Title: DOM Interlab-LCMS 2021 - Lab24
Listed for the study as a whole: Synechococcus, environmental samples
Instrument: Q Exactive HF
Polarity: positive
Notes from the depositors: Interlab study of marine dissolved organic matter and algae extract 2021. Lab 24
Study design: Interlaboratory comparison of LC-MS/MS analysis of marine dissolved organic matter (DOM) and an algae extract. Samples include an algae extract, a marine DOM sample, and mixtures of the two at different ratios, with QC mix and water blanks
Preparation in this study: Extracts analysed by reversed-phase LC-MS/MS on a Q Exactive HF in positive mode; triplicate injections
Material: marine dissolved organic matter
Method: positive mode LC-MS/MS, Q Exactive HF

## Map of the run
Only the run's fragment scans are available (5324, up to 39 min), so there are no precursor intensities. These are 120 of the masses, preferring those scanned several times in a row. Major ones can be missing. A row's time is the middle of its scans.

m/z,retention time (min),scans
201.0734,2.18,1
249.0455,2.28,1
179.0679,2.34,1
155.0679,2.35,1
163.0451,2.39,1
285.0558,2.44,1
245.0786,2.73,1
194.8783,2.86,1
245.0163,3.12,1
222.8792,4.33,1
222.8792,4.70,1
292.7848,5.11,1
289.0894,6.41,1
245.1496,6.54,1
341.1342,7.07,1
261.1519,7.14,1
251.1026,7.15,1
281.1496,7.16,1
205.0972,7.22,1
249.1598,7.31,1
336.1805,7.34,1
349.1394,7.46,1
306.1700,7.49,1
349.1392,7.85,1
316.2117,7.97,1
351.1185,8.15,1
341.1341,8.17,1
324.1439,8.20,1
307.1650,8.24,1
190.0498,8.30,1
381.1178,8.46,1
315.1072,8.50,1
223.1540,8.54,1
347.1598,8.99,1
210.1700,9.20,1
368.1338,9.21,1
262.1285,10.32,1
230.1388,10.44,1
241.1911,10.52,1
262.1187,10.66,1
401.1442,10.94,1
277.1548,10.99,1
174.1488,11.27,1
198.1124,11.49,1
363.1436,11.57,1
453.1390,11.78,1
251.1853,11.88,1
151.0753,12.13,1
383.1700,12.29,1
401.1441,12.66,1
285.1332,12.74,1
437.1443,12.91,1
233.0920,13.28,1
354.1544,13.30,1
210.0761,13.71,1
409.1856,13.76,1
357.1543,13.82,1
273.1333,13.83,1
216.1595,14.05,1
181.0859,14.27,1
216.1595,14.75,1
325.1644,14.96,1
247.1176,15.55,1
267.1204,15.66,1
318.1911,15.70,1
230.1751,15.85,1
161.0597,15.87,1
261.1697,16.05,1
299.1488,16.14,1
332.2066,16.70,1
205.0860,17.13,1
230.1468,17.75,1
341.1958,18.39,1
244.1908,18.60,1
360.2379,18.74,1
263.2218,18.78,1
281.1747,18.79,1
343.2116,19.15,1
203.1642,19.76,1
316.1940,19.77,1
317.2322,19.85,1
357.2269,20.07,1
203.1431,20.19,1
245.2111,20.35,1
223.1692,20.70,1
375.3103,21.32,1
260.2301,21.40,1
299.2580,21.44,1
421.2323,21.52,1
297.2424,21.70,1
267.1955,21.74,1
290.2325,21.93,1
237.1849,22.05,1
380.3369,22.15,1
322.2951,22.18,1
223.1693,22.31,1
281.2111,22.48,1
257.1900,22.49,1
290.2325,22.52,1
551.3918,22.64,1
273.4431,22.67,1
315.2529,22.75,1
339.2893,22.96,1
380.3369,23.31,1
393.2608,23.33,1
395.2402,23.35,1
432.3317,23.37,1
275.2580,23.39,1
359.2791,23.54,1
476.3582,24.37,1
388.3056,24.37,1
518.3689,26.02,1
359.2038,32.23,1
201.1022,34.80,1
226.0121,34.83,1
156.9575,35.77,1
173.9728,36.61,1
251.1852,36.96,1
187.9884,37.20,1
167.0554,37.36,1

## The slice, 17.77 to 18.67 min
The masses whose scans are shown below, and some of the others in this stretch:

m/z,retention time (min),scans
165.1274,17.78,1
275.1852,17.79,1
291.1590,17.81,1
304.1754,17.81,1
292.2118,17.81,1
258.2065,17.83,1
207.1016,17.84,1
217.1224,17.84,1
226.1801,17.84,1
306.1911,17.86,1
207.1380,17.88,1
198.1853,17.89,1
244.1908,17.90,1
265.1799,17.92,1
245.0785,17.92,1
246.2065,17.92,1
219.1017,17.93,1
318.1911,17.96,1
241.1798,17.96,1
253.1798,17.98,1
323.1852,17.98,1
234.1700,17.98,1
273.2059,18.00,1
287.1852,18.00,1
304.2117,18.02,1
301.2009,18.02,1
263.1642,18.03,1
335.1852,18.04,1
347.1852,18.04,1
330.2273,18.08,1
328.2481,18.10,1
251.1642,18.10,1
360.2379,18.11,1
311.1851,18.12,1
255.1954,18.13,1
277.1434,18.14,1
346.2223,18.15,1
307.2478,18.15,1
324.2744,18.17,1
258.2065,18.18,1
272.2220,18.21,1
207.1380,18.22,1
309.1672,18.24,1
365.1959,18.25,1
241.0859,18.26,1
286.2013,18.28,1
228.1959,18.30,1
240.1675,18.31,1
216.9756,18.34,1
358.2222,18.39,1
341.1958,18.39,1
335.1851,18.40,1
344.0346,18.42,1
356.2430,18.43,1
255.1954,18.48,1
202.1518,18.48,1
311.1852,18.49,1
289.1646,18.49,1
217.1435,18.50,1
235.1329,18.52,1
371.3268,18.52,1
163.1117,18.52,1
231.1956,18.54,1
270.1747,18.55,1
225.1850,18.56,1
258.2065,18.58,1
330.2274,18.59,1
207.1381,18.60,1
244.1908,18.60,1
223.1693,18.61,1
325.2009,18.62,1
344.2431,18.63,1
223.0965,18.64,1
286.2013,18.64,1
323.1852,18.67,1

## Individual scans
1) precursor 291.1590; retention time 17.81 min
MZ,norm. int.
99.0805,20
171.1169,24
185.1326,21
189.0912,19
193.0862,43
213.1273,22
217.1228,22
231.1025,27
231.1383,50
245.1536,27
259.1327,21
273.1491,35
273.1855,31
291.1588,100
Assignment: Ion formula C17H23O4+; adduct and structure open. Estimated probability 1.00.
Peak assignments:
99.0805 C6H11O+
171.1169 C13H15+
185.1326 C14H17+
189.0912 C12H13O2+
193.0862 C11H13O3+
213.1273 C15H17O+
217.1228 C14H17O2+
231.1025 C14H15O3+
231.1383 C15H19O2+
245.1536 C16H21O2+
259.1327 C16H19O3+
273.1491 C17H21O3+
291.1588 C17H23O4+ (precursor)

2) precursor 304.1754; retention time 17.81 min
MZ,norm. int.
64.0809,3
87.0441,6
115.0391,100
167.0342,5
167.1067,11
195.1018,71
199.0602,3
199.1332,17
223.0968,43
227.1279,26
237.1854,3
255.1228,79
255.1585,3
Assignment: C14H26NO6+; most likely C14H22O6 as [M+NH4]+. No structure assigned. Estimated probability 0.99.
Peak assignments:
87.0441 C4H7O2+
115.0391 C5H7O3+
167.0342 C8H7O4+
167.1067 C10H15O2+
195.1018 C11H15O3+
199.1332 C11H19O3+
223.0968 C12H15O4+
227.1279 C12H19O4+
255.1228 C13H19O5+

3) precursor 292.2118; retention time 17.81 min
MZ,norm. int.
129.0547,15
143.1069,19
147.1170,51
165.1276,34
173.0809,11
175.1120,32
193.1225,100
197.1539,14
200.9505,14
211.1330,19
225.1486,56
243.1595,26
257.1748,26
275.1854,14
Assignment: C14H30NO5+; most likely C14H26O5 as [M+NH4]+. No structure assigned. Estimated probability 1.00.
Peak assignments:
129.0547 C6H9O3+
143.1069 C8H15O2+
147.1170 C11H15+
165.1276 C11H17O+
175.1120 C12H15O+
193.1225 C12H17O2+
197.1539 C12H21O2+
211.1330 C12H19O3+
225.1486 C13H21O3+
243.1595 C13H23O4+
257.1748 C14H25O4+
275.1854 C14H27O5+

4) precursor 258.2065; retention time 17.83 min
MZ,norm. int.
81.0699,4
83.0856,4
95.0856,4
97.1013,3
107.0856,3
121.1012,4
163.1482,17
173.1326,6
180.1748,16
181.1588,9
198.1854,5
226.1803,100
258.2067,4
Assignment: C14H28NO3+; most likely C14H27NO3 as [M+H]+. No structure assigned. Estimated probability 0.99. Class: Fatty Acyls.
Peak assignments:
81.0699 C6H9+
95.0856 C7H11+
163.1482 C12H19+
173.1326 C13H17+
180.1748 C12H22N+
181.1588 C12H21O+
198.1854 C12H24NO+
226.1803 C13H24NO2+
258.2067 C14H28NO3+ (precursor)
Structure candidates for C14H27NO3 [M+H]+, most likely first:
9% COC(=O)CCCCCCCCCCCC(N)=O (in silico)
3% 14-amino-14-oxotetradecanoic acid, NC(=O)CCCCCCCCCCCCC(=O)O (in silico)
88% none of these

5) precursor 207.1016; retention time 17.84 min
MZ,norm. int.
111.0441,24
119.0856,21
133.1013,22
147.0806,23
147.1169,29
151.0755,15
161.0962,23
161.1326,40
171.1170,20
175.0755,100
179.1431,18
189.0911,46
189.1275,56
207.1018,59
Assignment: Ion formula C12H15O3+; adduct and structure open. Estimated probability 0.99.
Peak assignments:
111.0441 C6H7O2+
119.0856 C9H11+
133.1013 C10H13+
147.0806 C10H11O+
151.0755 C9H11O2+
161.0962 C11H13O+
175.0755 C11H11O2+
189.0911 C12H13O2+
207.1018 C12H15O3+ (precursor)

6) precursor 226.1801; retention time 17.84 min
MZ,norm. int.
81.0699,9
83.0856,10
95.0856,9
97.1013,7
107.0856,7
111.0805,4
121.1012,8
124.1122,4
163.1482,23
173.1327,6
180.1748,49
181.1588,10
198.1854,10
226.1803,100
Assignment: Ion formula C13H24NO2+; adduct and structure open. Estimated probability 1.00.
Peak assignments:
81.0699 C6H9+
83.0856 C6H11+
95.0856 C7H11+
97.1013 C7H13+
107.0856 C8H11+
111.0805 C7H11O+
121.1012 C9H13+
124.1122 C8H14N+
163.1482 C12H19+
173.1327 C13H17+
180.1748 C12H22N+
181.1588 C12H21O+
198.1854 C12H24NO+
226.1803 C13H24NO2+ (precursor)

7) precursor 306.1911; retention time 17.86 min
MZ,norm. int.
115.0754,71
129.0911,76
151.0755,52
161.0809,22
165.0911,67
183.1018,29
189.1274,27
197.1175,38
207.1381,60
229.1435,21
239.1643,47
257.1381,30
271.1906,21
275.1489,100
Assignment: C14H28NO6+; most likely C14H24O6 as [M+NH4]+. No structure assigned. Estimated probability 0.97.
Peak assignments:
115.0754 C6H11O2+
129.0911 C7H13O2+
151.0755 C9H11O2+
161.0809 C7H13O4+
165.0911 C10H13O2+
189.1274 C13H17O+
197.1175 C11H17O3+
207.1381 C13H19O2+
229.1435 C12H21O4+
257.1381 C13H21O5+
275.1489 C13H23O6+

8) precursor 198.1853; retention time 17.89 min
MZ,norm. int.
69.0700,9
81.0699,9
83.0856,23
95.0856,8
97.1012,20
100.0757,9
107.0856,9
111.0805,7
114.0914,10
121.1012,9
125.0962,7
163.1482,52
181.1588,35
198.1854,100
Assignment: Level 3: related to the [M+H-H2O]+ ion of 12-Hydroxy lauric acid, O=C(O)CCCCCCCCCCCO, with +HN -O (-0.9840 Da). Ion formula C12H24NO+. Most simply O replaced by NH (such as acid to amide), position undetermined.
Peak assignments:
69.0700 C5H9+
81.0699 C6H9+
83.0856 C6H11+
95.0856 C7H11+
97.1012 C7H13+
100.0757 C5H10NO+
107.0856 C8H11+
111.0805 C7H11O+
114.0914 C6H12NO+
121.1012 C9H13+
125.0962 C8H13O+
163.1482 C12H19+
181.1588 C12H21O+
198.1854 C12H24NO+ (precursor)

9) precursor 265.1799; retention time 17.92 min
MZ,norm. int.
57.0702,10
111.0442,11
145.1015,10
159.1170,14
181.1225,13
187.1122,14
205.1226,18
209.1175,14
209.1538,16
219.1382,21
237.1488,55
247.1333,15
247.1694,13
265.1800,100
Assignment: Ion formula C16H25O3+; adduct and structure open. Estimated probability 0.99.
Peak assignments:
57.0702 C4H9+
111.0442 C6H7O2+
145.1015 C11H13+
159.1170 C12H15+
181.1225 C11H17O2+
187.1122 C13H15O+
205.1226 C13H17O2+
209.1175 C12H17O3+
209.1538 C13H21O2+
219.1382 C14H19O2+
237.1488 C14H21O3+
247.1694 C16H23O2+
265.1800 C16H25O3+ (precursor)

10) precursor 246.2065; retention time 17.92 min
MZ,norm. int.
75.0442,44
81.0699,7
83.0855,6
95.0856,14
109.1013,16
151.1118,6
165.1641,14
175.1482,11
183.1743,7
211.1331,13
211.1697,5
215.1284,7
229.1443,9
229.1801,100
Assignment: Ion formula C13H28NO3+; adduct and structure open. Estimated probability 1.00.
Peak assignments:
75.0442 C3H7O2+
81.0699 C6H9+
83.0855 C6H11+
95.0856 C7H11+
109.1013 C8H13+
151.1118 C10H15O+
165.1641 C12H21+
175.1482 C13H19+
183.1743 C12H23O+
211.1697 C13H23O2+
229.1801 C13H25O3+

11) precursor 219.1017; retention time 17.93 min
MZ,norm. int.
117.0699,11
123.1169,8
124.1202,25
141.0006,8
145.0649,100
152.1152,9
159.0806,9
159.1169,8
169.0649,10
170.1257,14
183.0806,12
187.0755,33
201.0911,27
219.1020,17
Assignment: Ion formula C13H15O3+; adduct and structure open. Estimated probability 0.99.
Peak assignments:
117.0699 C9H9+
145.0649 C10H9O+
159.0806 C11H11O+
169.0649 C12H9O+
183.0806 C13H11O+
187.0755 C12H11O2+
201.0911 C13H13O2+
219.1020 C13H15O3+ (precursor)

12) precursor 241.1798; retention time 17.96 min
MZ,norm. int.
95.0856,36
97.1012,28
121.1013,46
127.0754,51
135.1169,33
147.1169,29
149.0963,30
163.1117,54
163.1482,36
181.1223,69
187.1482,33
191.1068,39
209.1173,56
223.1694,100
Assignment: Ion formula C14H25O3+; adduct and structure open. This ion alone may not settle the call. Estimated probability 0.94.
Peak assignments:
95.0856 C7H11+
97.1012 C7H13+
121.1013 C9H13+
127.0754 C7H11O2+
135.1169 C10H15+
147.1169 C11H15+
163.1117 C11H15O+
163.1482 C12H19+
181.1223 C11H17O2+
187.1482 C14H19+
223.1694 C14H23O2+

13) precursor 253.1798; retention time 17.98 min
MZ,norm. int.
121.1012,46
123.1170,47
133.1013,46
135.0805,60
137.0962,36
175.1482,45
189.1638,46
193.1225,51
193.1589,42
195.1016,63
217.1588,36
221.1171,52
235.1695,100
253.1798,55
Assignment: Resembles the [M+H]+ spectrum of parthenolide (C=C1C(=O)OC2C1CCC(C)=CCCC1(C)OC21, m/z 249.1485); the precursor differs by +H4. So [M+H]+ of C15H24O3. The link is tentative.
Peak assignments:
121.1012 C9H13+
123.1170 C9H15+
133.1013 C10H13+
137.0962 C9H13O+
175.1482 C13H19+
189.1638 C14H21+
193.1225 C12H17O2+
193.1589 C13H21O+
217.1588 C15H21O+
235.1695 C15H23O2+
253.1798 C15H25O3+ (precursor)

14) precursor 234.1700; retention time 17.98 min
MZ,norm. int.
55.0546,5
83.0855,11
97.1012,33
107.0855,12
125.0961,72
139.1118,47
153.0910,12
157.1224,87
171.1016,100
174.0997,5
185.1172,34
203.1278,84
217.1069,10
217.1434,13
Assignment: C11H24NO4+; most likely C11H20O4 as [M+NH4]+. No structure assigned. Estimated probability 0.98.
Peak assignments:
55.0546 C4H7+
83.0855 C6H11+
97.1012 C7H13+
107.0855 C8H11+
125.0961 C8H13O+
139.1118 C9H15O+
153.0910 C9H13O2+
157.1224 C9H17O2+
171.1016 C9H15O3+
185.1172 C10H17O3+
203.1278 C10H19O4+
217.1434 C11H21O4+

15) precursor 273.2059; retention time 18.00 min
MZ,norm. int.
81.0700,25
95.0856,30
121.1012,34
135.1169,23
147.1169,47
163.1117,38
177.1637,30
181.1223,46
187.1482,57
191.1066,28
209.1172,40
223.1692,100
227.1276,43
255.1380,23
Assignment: C15H29O4+; most likely C15H28O4 as [M+H]+. No structure assigned. Estimated probability 0.99.
Peak assignments:
81.0700 C6H9+
95.0856 C7H11+
121.1012 C9H13+
135.1169 C10H15+
147.1169 C11H15+
177.1637 C13H21+
187.1482 C14H19+
223.1692 C14H23O2+

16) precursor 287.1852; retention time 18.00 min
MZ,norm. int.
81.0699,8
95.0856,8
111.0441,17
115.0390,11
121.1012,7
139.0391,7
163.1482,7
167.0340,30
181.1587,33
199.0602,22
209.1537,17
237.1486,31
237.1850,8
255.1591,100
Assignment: C15H27O5+; most likely C15H26O5 as [M+H]+. No structure assigned. Estimated probability 0.96.
Peak assignments:
81.0699 C6H9+
95.0856 C7H11+
111.0441 C6H7O2+
115.0390 C5H7O3+
121.1012 C9H13+
139.0391 C7H7O3+
163.1482 C12H19+
181.1587 C12H21O+
209.1537 C13H21O2+
237.1486 C14H21O3+
255.1591 C14H23O4+

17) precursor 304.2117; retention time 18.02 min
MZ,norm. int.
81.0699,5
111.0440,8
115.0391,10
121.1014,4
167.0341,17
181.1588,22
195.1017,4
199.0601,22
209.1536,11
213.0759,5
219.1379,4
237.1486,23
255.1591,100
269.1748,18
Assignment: C15H30NO5+; most likely C15H26O5 as [M+NH4]+. No structure assigned. Estimated probability 0.98.
Peak assignments:
81.0699 C6H9+
111.0440 C6H7O2+
115.0391 C5H7O3+
121.1014 C9H13+
181.1588 C12H21O+
209.1536 C13H21O2+
219.1379 C14H19O2+
237.1486 C14H21O3+
255.1591 C14H23O4+
269.1748 C15H25O4+

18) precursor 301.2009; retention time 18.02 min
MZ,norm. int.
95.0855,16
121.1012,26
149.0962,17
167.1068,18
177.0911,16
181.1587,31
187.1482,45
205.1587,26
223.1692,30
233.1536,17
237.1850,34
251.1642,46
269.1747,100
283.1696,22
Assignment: C16H29O5+; most likely C16H28O5 as [M+H]+. No structure assigned. Estimated probability 0.90.
Peak assignments:
95.0855 C7H11+
121.1012 C9H13+
149.0962 C10H13O+
167.1068 C10H15O2+
181.1587 C12H21O+
187.1482 C14H19+
205.1587 C14H21O+
223.1692 C14H23O2+
233.1536 C15H21O2+
237.1850 C15H25O2+
251.1642 C15H23O3+
269.1747 C15H25O4+

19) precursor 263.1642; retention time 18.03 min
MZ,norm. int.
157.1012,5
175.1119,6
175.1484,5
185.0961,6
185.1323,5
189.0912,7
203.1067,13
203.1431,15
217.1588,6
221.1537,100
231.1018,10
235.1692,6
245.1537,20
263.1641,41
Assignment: Ion formula C16H23O3+; adduct and structure open. Estimated probability 1.00.
Peak assignments:
157.1012 C12H13+
175.1119 C12H15O+
175.1484 C13H19+
185.0961 C13H13O+
185.1323 C14H17+
189.0912 C12H13O2+
203.1067 C13H15O2+
203.1431 C14H19O+
217.1588 C15H21O+
221.1537 C14H21O2+
235.1692 C15H23O2+
245.1537 C16H21O2+
263.1641 C16H23O3+ (precursor)

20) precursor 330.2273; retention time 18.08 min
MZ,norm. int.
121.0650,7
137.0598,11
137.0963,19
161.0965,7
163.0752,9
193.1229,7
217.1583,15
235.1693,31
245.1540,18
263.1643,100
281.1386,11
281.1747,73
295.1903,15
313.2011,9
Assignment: Ion formula C17H32NO5+; adduct and structure open. Estimated probability 1.00.
Peak assignments:
121.0650 C8H9O+
137.0598 C8H9O2+
137.0963 C9H13O+
161.0965 C11H13O+
163.0752 C10H11O2+
217.1583 C15H21O+
235.1693 C15H23O2+
245.1540 C16H21O2+
263.1643 C16H23O3+
281.1747 C16H25O4+
295.1903 C17H27O4+
313.2011 C17H29O5+

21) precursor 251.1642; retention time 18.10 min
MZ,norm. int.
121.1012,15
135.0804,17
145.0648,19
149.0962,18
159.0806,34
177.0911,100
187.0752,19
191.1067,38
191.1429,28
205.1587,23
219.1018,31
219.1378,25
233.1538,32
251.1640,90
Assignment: Ion formula C15H23O3+; adduct and structure open. Estimated probability 1.00.
Peak assignments:
121.1012 C9H13+
135.0804 C9H11O+
149.0962 C10H13O+
177.0911 C11H13O2+
191.1067 C12H15O2+
191.1429 C13H19O+
205.1587 C14H21O+
219.1378 C14H19O2+
233.1538 C15H21O2+
251.1640 C15H23O3+ (precursor)

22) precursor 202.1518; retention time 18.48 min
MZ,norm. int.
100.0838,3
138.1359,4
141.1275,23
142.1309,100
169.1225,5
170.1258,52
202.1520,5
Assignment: Ion formula C11H21O3+; adduct and structure open. The selected precursor is its M+1 isotope peak.

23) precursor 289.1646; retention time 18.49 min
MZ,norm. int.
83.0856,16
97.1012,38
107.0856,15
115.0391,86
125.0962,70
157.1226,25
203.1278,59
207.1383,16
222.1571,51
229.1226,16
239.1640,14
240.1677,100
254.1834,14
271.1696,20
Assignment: Ion formula probably C14H25O6+. This ion alone may not settle the call. Estimated probability 0.77.
Peak assignments:
83.0856 C6H11+
97.1012 C7H13+
107.0856 C8H11+
115.0391 C5H7O3+
125.0962 C8H13O+
157.1226 C9H17O2+
203.1278 C10H19O4+
207.1383 C13H19O2+

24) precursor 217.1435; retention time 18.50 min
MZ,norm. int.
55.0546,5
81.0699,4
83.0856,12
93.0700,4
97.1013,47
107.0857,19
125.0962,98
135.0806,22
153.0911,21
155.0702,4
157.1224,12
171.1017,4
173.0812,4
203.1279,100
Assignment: [M+H]+ of C11H20O4; a weak lead is Dimethyl azelate, COC(=O)CCCCCCCC(=O)OC or something close to it. Estimated probability 0.52. Class: Fatty Acyls.
Peak assignments:
55.0546 C4H7+
83.0856 C6H11+
93.0700 C7H9+
97.1013 C7H13+
107.0857 C8H11+
125.0962 C8H13O+
135.0806 C9H11O+
153.0911 C9H13O2+
157.1224 C9H17O2+
171.1017 C9H15O3+
203.1279 C10H19O4+
Structure candidates for C11H20O4 [M+H]+, most likely first:
48% Dimethyl azelate, COC(=O)CCCCCCCC(=O)OC
4% 10-Methoxy-10-oxodecanoic acid, COC(=O)CCCCCCCCC(=O)O
48% none of these

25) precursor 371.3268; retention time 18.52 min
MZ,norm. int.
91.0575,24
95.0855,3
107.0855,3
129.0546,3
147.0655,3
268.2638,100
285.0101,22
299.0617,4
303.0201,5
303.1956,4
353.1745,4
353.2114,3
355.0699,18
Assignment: Likely siloxane background ion. Estimated probability 0.95.

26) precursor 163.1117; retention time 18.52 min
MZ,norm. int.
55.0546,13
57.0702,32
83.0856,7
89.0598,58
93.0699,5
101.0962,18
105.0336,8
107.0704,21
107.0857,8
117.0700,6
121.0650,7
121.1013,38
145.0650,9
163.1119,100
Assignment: Ion formula C11H15O+; adduct and structure open. Estimated probability 0.97.
Peak assignments:
55.0546 C4H7+
57.0702 C4H9+
83.0856 C6H11+
93.0699 C7H9+
105.0336 C7H5O+
107.0857 C8H11+
117.0700 C9H9+
121.0650 C8H9O+
121.1013 C9H13+
163.1119 C11H15O+ (precursor)

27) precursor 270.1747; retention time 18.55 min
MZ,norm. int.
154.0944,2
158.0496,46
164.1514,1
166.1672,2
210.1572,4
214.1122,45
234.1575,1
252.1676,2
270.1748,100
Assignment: Neutral losses: C4H8 to 214.1122.

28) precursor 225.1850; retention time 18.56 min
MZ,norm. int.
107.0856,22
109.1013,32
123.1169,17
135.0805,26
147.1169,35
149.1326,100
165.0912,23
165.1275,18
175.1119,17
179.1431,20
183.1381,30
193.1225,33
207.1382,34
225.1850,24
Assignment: C14H25O2+; most likely C14H24O2 as [M+H]+. No structure assigned. Estimated probability 0.78.
Peak assignments:
107.0856 C8H11+
109.1013 C8H13+
123.1169 C9H15+
147.1169 C11H15+
149.1326 C11H17+
165.1275 C11H17O+
179.1431 C12H19O+
183.1381 C11H19O2+
225.1850 C14H25O2+ (precursor)

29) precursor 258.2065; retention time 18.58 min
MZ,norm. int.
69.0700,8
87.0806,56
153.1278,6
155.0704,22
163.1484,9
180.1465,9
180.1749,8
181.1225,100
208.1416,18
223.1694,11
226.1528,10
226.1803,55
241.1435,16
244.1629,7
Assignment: Ion formula probably C14H28NO3+. Estimated probability 0.89.
Peak assignments:
69.0700 C5H9+
87.0806 C5H11O+
153.1278 C10H17O+
163.1484 C12H19+
180.1749 C12H22N+
181.1225 C11H17O2+
223.1694 C14H23O2+
226.1803 C13H24NO2+

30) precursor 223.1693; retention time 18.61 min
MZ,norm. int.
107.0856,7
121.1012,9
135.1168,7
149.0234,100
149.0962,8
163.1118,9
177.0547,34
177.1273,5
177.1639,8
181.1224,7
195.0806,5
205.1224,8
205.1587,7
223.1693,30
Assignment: Ion formula C14H23O2+; adduct and structure open. Some main peaks are unassigned, so the spectrum may be mixed.

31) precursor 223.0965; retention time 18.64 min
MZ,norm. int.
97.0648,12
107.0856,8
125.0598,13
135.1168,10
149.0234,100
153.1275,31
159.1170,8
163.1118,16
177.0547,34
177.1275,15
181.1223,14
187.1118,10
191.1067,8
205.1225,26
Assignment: [M+H]+ of C12H14O4; a weak lead is Diethyl phthalate, CCOC(=O)c1ccccc1C(=O)OCC or something close to it. Estimated probability 0.56.
Peak assignments:
97.0648 C6H9O+
107.0856 C8H11+
125.0598 C7H9O2+
135.1168 C10H15+
149.0234 C8H5O3+
177.0547 C10H9O3+
Structure candidates for C12H14O4 [M+H]+, most likely first:
13% Diethyl phthalate, CCOC(=O)c1ccccc1C(=O)OCC
87% none of these

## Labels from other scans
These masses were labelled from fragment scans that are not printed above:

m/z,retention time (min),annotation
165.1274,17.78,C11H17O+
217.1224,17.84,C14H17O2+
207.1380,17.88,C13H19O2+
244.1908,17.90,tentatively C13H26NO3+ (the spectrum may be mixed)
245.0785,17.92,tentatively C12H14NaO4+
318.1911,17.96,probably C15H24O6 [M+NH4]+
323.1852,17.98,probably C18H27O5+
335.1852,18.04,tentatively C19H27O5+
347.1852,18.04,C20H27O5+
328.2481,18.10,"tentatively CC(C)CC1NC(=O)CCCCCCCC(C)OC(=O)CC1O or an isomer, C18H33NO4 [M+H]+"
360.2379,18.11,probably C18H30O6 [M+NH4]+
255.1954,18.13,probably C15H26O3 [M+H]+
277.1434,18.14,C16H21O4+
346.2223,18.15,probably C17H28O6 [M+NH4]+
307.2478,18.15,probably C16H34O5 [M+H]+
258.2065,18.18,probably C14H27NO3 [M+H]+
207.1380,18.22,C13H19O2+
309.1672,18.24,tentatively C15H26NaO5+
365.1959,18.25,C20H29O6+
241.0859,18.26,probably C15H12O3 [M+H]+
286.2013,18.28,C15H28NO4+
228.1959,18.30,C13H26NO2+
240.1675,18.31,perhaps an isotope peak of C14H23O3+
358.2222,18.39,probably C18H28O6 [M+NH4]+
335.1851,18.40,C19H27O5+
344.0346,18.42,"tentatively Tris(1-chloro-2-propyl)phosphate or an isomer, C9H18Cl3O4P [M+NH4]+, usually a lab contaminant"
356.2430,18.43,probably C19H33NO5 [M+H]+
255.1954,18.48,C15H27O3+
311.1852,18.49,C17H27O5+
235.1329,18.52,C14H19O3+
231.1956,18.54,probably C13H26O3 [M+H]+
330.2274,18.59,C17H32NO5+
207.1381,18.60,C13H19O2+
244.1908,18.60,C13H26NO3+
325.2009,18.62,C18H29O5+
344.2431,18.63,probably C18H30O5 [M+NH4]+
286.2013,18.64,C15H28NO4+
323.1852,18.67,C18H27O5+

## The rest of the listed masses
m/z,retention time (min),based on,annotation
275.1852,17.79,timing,probably [M+H]+ of the molecule that gives 292.2118 (C14H26O5)
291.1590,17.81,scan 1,C17H23O4+
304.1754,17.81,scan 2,probably C14H22O6 [M+NH4]+
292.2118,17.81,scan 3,probably C14H26O5 [M+NH4]+
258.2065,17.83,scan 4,probably C14H27NO3 [M+H]+
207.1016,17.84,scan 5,C12H15O3+
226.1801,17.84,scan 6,C13H24NO2+
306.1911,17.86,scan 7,probably C14H24O6 [M+NH4]+
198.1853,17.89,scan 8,C12H24NO+
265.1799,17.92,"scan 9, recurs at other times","C16H25O3+ (perhaps background, or a peak's tail)"
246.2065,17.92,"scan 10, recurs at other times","C13H28NO3+ (perhaps background, or a peak's tail)"
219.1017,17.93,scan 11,C13H15O3+
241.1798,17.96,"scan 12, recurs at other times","probably C14H25O3+ (perhaps background, or a peak's tail)"
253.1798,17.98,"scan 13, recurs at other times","probably C15H24O3 [M+H]+ (perhaps background, or a peak's tail)"
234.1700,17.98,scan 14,probably C11H20O4 [M+NH4]+
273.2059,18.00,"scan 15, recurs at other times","probably C15H28O4 [M+H]+ (perhaps background, or a peak's tail)"
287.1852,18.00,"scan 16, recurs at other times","probably C15H26O5 [M+H]+ (perhaps background, or a peak's tail)"
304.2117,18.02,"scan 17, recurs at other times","probably C15H26O5 [M+NH4]+ (perhaps background, or a peak's tail)"
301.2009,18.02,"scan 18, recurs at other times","probably C16H28O5 [M+H]+ (perhaps background, or a peak's tail)"
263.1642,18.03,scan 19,C16H23O3+
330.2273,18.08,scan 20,C17H32NO5+
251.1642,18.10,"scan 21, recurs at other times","C15H23O3+ (perhaps background, or a peak's tail)"
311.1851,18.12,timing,probably [M+H-H2O]+ of the molecule that gives 346.2223 (C17H28O6)
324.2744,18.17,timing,probably [M+NH4]+ of the molecule that gives 307.2478 (C16H34O5)
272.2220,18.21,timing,probably [M+NH4]+ of the molecule that gives 255.1954 (C15H26O3)
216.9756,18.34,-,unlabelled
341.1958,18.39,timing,probably [M+H]+ of the molecule that gives 358.2222 (C18H28O6)
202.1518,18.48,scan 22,perhaps an isotope peak of C11H21O3+
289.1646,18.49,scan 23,tentatively C14H25O6+
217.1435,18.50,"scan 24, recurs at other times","tentatively Dimethyl azelate or an isomer, C11H20O4 [M+H]+ (perhaps background, or a peak's tail)"
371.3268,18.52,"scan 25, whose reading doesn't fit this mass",unlabelled
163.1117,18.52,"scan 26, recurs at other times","C11H15O+ (perhaps background, or a peak's tail)"
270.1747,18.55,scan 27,unlabelled
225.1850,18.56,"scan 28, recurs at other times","probably C14H24O2 [M+H]+ (perhaps background, or a peak's tail)"
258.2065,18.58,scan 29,tentatively C14H28NO3+
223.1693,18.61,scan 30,probably C14H23O2+ (the spectrum may be mixed)
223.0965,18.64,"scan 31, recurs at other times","tentatively Diethyl phthalate or an isomer, C12H14O4 [M+H]+, usually a lab contaminant (perhaps background, or a peak's tail)"

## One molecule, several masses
- At 17.81 min, 2 masses probably come from one molecule, C14H26O5: 292.2118 [M+NH4]+ and 275.1852 [M+H]+.
- At 18.13 min, 2 masses probably come from one molecule, C15H26O3: 255.1954 [M+H]+ and 272.2220 [M+NH4]+.
- At 18.15 min, 2 masses probably come from one molecule, C17H28O6: 346.2223 [M+NH4]+ and 311.1851 [M+H-H2O]+.
- At 18.15 min, 2 masses probably come from one molecule, C16H34O5: 307.2478 [M+H]+ and 324.2744 [M+NH4]+.
- At 18.39 min, 2 masses probably come from one molecule, C18H28O6: 358.2222 [M+NH4]+ and 341.1958 [M+H]+.